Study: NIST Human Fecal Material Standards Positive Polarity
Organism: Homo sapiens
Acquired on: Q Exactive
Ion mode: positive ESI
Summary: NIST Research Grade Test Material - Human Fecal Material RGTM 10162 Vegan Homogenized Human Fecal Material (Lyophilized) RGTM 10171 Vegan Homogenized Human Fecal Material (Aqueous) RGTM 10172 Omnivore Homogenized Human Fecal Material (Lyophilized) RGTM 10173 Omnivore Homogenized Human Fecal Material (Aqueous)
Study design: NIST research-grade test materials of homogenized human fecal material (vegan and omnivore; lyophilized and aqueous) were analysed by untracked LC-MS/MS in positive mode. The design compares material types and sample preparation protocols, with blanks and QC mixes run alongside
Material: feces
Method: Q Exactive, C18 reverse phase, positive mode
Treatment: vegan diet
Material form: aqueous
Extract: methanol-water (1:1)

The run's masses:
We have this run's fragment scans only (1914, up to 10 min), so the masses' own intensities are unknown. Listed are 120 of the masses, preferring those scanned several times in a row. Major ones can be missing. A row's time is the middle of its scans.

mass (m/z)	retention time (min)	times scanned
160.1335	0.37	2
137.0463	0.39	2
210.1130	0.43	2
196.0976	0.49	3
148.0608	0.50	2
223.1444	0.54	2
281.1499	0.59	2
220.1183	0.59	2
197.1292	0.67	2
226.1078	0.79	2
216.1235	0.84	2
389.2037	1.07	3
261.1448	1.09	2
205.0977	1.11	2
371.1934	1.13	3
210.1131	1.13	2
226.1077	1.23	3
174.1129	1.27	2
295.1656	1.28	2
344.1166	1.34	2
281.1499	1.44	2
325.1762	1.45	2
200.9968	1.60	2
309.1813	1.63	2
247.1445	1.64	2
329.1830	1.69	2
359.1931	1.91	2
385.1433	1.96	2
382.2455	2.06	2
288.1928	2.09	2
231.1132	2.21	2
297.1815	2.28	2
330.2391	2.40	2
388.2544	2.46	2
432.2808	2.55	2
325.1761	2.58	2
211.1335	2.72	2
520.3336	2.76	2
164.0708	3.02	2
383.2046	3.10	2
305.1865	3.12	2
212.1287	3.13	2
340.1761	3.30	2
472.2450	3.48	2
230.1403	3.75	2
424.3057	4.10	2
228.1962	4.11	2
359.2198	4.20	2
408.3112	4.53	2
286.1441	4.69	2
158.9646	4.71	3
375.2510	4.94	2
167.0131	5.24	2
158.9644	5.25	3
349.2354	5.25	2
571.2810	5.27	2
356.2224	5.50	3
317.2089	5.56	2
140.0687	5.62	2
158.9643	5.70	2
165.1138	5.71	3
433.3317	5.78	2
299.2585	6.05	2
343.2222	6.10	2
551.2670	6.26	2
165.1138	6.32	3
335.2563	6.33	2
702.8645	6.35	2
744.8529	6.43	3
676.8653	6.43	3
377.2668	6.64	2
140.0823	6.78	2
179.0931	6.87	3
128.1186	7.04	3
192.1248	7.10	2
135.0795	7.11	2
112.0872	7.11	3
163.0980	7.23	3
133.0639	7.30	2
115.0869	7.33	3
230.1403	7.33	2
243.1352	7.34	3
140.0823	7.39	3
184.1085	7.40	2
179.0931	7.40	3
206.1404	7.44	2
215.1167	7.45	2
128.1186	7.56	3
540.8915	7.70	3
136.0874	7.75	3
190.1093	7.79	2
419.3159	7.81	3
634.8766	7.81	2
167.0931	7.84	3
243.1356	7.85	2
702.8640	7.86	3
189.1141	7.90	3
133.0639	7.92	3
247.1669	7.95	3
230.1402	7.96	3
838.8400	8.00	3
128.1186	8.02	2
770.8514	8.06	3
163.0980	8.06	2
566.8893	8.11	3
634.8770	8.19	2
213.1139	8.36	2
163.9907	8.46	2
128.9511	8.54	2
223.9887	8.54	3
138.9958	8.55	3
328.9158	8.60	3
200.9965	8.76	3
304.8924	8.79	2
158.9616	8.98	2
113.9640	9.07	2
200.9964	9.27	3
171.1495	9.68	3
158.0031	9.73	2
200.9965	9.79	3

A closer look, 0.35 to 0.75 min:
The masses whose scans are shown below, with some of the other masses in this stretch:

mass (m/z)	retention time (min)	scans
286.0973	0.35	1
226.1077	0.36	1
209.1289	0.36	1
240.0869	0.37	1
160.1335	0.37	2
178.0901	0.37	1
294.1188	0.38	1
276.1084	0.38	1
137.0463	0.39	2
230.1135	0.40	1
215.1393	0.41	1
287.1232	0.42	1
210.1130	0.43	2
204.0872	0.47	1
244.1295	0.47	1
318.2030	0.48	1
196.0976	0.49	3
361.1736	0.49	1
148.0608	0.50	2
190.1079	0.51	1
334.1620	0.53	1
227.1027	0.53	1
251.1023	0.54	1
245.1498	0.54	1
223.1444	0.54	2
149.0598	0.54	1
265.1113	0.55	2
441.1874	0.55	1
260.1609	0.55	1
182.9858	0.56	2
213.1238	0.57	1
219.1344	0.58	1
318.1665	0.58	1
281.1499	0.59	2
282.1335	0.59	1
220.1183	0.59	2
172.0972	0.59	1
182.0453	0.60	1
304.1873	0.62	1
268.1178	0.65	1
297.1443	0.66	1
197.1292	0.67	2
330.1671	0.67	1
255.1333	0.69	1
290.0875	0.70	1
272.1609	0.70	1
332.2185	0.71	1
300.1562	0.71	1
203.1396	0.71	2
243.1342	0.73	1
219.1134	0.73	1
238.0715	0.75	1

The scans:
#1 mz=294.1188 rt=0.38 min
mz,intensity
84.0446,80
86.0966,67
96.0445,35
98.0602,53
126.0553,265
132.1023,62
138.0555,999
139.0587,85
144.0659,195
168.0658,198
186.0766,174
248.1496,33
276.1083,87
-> Neutral formula C11H19NO8 ([M+H]+); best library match N-Acetylmuramic Acid, SMILES CC(=O)NC1C(O)OC(CO)C(O)C1OC(C)C(=O)O.

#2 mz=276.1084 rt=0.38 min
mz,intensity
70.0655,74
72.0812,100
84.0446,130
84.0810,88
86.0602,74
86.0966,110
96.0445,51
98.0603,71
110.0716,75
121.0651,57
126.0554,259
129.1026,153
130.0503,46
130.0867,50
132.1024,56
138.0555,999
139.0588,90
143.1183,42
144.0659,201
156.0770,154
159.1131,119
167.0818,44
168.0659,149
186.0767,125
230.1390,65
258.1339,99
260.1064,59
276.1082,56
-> Elutes with scan 1, and together they fit one molecule, C11H19NO8, as [M+H]+ there and [M+H-H2O]+ here. That would make the ion C11H18NO7+.
Structure candidates, most likely first:
- 0.28 N-Acetylmuramic Acid, CC(=O)NC1C(O)OC(CO)C(O)C1OC(C)C(=O)O as [M+H-H2O]+
- 0.20 CC(O)=NC1C2OCC(O2)C(O)C1OC(C)C(=O)O as [M+H]+
- 0.12 C=CC(=O)N(C(C)=O)C1C(O)OC(CO)C(O)C1O as [M+H]+
- 0.40 not listed

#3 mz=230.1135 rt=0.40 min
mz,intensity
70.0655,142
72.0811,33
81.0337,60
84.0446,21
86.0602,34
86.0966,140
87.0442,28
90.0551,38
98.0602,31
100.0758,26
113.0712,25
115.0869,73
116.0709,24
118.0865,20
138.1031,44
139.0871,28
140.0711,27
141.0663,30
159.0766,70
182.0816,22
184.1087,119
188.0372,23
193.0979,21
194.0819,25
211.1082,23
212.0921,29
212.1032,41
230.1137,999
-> Likely formula C9H15N3O4 ([M+H]+, ion C9H16N3O4+). (p = 0.86)

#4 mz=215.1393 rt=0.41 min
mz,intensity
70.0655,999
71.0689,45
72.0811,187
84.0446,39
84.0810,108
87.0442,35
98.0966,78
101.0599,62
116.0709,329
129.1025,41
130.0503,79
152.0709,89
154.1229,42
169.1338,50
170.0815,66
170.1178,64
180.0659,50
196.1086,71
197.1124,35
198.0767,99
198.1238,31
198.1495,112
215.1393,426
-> Likely formula C10H18N2O3 ([M+H]+, ion C10H19N2O3+). (p = 0.96)

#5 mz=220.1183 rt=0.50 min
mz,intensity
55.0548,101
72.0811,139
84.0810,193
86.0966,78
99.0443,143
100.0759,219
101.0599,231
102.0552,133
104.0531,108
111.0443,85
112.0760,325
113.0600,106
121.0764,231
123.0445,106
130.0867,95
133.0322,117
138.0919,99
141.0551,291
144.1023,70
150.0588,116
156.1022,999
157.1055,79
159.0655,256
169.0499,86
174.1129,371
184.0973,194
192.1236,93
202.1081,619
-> Likely formula C9H17NO5 ([M+H]+, ion C9H18NO5+). (p = 0.95)

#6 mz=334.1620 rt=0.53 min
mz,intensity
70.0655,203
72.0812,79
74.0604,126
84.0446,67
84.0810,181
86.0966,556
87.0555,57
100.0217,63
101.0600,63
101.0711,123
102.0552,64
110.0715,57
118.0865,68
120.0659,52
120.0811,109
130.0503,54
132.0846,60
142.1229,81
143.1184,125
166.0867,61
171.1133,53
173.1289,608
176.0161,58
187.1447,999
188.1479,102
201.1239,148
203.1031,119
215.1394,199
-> Likely formula C13H23N3O7 ([M+H]+, ion C13H24N3O7+). (p = 0.94)

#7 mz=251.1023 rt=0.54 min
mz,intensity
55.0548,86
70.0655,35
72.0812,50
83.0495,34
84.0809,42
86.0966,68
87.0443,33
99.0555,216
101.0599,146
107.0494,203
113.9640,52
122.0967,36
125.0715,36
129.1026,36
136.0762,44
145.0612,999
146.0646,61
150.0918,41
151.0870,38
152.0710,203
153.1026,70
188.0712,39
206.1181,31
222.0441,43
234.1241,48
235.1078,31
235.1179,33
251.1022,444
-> Ion formula C12H15N2O4+; adduct and structure open. (p = 0.97)

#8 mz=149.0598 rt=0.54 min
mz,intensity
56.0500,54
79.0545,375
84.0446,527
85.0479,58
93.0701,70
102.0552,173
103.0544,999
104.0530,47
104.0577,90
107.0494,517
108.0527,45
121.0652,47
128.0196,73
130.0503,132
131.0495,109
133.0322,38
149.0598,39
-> Likely formula C9H8O2 ([M+H]+, ion C9H9O2+). (p = 0.99)

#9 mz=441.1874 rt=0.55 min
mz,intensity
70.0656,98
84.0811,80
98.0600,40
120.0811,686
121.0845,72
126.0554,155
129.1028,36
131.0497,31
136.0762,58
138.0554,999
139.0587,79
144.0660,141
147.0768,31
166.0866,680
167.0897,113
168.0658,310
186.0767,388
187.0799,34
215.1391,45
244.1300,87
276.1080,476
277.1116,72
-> Likely formula C20H28N2O9 ([M+H]+, ion C20H29N2O9+). (p = 0.97)

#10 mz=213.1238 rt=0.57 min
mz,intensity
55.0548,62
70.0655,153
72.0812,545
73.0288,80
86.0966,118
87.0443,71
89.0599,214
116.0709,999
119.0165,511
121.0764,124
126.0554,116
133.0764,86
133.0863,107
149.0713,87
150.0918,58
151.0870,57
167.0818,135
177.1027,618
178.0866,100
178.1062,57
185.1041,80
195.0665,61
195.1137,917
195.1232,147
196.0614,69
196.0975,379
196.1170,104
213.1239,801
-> Likely formula C10H16N2O3 ([M+H]+, ion C10H17N2O3+). (p = 0.96).
Structure candidates for C10H16N2O3 [M+H]+, most likely first:
- 0.16 OCCc1cnc(CCO)c(CCO)n1 (in silico)
- 0.84 not listed

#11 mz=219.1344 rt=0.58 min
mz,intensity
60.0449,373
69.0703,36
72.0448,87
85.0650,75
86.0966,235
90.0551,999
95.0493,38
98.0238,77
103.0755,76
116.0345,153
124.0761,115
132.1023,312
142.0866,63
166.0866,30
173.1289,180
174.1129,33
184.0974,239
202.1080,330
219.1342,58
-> Likely formula C9H18N2O4 ([M+H]+, ion C9H19N2O4+). (p = 0.96).
Structure candidates for C9H18N2O4 [M+H]+, most likely first:
- 0.47 Pantothenamide, CC(C)(CO)C(O)C(=O)NCCC(N)=O
- 0.04 CC(C)(CN)C(O)C(=O)NCCC(=O)O
- 0.49 not listed

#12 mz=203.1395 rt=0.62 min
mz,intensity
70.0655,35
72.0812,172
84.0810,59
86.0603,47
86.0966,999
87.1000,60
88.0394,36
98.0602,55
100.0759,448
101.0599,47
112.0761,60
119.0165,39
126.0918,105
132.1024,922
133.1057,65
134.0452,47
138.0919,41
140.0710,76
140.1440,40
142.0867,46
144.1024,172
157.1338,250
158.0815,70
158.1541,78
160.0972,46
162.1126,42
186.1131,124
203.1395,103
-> Likely formula C9H18N2O3 ([M+H]+, ion C9H19N2O3+). (p = 0.95).
Structure candidates for C9H18N2O3 [M+H]+, most likely first:
- 0.11 Ala-Leu, CC(C)CC(NC(=O)C(C)N)C(=O)O
- 0.08 Ala-Ile, CCC(C)C(NC(=O)C(C)N)C(=O)O
- 0.81 not listed

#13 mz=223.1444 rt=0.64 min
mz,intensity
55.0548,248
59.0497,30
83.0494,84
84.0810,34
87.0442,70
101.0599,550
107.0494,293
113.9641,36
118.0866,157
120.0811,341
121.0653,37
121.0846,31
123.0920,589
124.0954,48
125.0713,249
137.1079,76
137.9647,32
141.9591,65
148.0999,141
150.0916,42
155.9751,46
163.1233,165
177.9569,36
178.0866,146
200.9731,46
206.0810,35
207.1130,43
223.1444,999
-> Best ion formula, uncertain: C12H19N2O2+. (p = 0.87)

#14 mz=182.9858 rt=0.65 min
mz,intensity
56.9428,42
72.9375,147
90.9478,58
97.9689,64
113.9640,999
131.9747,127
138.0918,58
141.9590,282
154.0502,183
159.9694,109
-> Likely inorganic or metal-containing ion. (p = 0.80)

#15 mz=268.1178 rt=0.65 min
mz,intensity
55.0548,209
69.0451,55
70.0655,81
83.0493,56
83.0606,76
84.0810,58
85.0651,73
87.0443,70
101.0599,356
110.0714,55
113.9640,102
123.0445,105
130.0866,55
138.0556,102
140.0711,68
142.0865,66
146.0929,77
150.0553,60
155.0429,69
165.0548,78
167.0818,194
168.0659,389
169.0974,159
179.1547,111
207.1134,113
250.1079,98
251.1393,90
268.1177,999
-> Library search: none. Formula candidates: C13H18NO5+, score 0.65. The first would be C13H17NO5 as [M+H]+. Precursor loses H2O to 250.1079. Low-mass fragments fit 168.0659 C8H10NO3+, 138.0556 C7H8NO2+, 123.0445 C7H7O2+, 101.0599 C5H9O2+, 55.0548 C4H7+.

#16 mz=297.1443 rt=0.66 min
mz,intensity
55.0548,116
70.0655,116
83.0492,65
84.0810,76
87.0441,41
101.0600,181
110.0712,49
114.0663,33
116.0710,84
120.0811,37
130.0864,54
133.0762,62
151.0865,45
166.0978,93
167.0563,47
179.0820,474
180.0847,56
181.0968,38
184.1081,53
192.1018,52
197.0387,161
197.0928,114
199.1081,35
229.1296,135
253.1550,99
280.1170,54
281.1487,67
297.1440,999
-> Best ion formula, uncertain: C14H21N2O5+. This ion alone may not settle the call. (p = 0.68)

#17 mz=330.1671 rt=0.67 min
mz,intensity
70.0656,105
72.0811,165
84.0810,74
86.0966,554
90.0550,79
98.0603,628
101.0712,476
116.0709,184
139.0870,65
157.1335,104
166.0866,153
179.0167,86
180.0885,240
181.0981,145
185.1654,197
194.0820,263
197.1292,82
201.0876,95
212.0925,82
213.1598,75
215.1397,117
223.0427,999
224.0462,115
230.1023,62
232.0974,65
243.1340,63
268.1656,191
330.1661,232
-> Likely formula C14H23N3O6 ([M+H]+, ion C14H24N3O6+). A better scan would help confirm this. (p = 0.80).
Structure candidates for C14H23N3O6 [M+H]+, most likely first:
- 0.07 Pro-Asp-Val, CC(C)C(NC(=O)C(CC(=O)O)NC(=O)C1CCCN1)C(=O)O
- 0.05 Asp-Pro-Val, CC(C)C(NC(=O)C1CCCN1C(=O)C(N)CC(=O)O)C(=O)O
- 0.88 not listed

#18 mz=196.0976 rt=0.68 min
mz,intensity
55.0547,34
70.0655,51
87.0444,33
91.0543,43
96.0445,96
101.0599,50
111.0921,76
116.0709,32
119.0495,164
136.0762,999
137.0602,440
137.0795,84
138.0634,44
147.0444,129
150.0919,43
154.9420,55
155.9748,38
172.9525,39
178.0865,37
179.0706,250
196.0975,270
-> Appears at about the same time as scan 10, and the two masses fit one molecule, C10H16N2O3, as [M+H]+ there and [M+H-NH3]+ here. Going by this scan only: [M+H]+ of C10H13NO3. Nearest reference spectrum Tyrosine methyl ester, COC(=O)C(N)Cc1ccc(O)cc1; the fit is partial, so an isomer is as likely.

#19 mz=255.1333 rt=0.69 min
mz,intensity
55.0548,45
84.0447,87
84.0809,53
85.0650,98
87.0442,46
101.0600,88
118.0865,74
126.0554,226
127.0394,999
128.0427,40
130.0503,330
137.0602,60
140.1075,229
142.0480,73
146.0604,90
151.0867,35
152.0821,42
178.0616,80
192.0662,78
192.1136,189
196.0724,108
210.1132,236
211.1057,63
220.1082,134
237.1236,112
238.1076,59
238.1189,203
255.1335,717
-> Best ion formula, uncertain: C12H19N2O4+. A better scan would help confirm this. (p = 0.57)

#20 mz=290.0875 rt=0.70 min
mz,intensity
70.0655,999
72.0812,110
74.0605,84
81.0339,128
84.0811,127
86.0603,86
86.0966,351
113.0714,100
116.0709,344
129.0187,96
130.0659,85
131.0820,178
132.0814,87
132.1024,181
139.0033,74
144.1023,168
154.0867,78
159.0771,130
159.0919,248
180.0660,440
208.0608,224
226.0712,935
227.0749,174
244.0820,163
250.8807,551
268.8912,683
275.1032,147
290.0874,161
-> Likely formula C11H15NO8 ([M+H]+, ion C11H16NO8+). (p = 0.96) Likely class: Carboxylic acids and derivatives.

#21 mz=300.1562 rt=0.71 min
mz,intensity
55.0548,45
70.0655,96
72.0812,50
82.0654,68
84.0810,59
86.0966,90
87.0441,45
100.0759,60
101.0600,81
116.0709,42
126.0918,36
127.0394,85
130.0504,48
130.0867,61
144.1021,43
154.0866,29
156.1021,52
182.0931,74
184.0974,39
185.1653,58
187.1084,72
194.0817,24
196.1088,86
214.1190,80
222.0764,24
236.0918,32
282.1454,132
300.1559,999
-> Best ion formula, uncertain: C13H22N3O5+. A better scan would help confirm this. (p = 0.73)

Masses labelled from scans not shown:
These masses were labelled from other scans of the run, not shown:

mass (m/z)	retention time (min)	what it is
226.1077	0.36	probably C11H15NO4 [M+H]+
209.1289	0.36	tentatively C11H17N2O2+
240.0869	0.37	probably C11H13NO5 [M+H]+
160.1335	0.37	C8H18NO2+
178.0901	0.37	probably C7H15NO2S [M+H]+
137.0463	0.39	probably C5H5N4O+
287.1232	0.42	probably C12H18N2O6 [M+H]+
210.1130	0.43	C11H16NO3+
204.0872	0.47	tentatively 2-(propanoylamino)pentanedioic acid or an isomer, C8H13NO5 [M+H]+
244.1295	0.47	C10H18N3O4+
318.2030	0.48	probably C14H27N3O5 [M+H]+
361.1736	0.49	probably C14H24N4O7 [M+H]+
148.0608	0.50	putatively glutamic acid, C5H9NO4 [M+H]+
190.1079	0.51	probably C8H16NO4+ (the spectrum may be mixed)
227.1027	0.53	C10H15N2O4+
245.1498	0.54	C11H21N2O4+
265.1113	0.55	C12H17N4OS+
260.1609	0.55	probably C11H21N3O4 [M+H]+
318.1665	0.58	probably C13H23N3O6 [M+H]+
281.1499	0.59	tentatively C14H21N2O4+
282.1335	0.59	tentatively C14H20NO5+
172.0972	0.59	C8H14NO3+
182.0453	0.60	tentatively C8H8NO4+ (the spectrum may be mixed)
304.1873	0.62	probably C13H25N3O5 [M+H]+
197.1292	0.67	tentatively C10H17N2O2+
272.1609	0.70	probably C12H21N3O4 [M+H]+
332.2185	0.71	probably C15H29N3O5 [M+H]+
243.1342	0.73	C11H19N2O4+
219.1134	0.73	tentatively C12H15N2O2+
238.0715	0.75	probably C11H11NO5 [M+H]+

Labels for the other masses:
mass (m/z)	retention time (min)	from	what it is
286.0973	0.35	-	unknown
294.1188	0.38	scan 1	putatively N-Acetylmuramic Acid, C11H19NO8 [M+H]+
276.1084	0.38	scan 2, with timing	probably [M+H-H2O]+ of the molecule that gives 294.1188 (putatively N-Acetylmuramic Acid)
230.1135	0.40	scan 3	probably C9H15N3O4 [M+H]+
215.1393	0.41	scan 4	probably C10H18N2O3 [M+H]+
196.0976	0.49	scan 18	tentatively Tyrosine methyl ester or an isomer, C10H13NO3 [M+H]+
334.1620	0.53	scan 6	probably C13H23N3O7 [M+H]+
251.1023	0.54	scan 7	C12H15N2O4+
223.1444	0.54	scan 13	tentatively C12H19N2O2+
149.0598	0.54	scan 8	probably C9H8O2 [M+H]+
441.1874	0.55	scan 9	probably C20H28N2O9 [M+H]+
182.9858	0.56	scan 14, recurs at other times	probably an inorganic or metal-containing ion (perhaps background, or a peak's tail)
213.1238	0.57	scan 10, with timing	probably [M+NH4]+ of the molecule that gives 196.0976 (tentatively Tyrosine methyl ester or an isomer)
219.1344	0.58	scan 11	probably C9H18N2O4 [M+H]+
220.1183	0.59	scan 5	probably C9H17NO5 [M+H]+
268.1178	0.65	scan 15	unknown
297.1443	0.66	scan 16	tentatively C14H21N2O5+
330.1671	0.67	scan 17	probably C14H23N3O6 [M+H]+
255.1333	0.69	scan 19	tentatively C12H19N2O4+
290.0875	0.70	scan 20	probably C11H15NO8 [M+H]+
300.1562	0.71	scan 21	tentatively C13H22N3O5+
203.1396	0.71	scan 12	probably C9H18N2O3 [M+H]+

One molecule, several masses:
- At 0.38 min, 2 masses probably come from one molecule, putatively N-Acetylmuramic Acid (C11H19NO8): 294.1188 [M+H]+ and 276.1084 [M+H-H2O]+.
- At 0.49 min, 2 masses probably come from one molecule, tentatively Tyrosine methyl ester or an isomer (C10H13NO3): 196.0976 [M+H]+ and 213.1238 [M+NH4]+.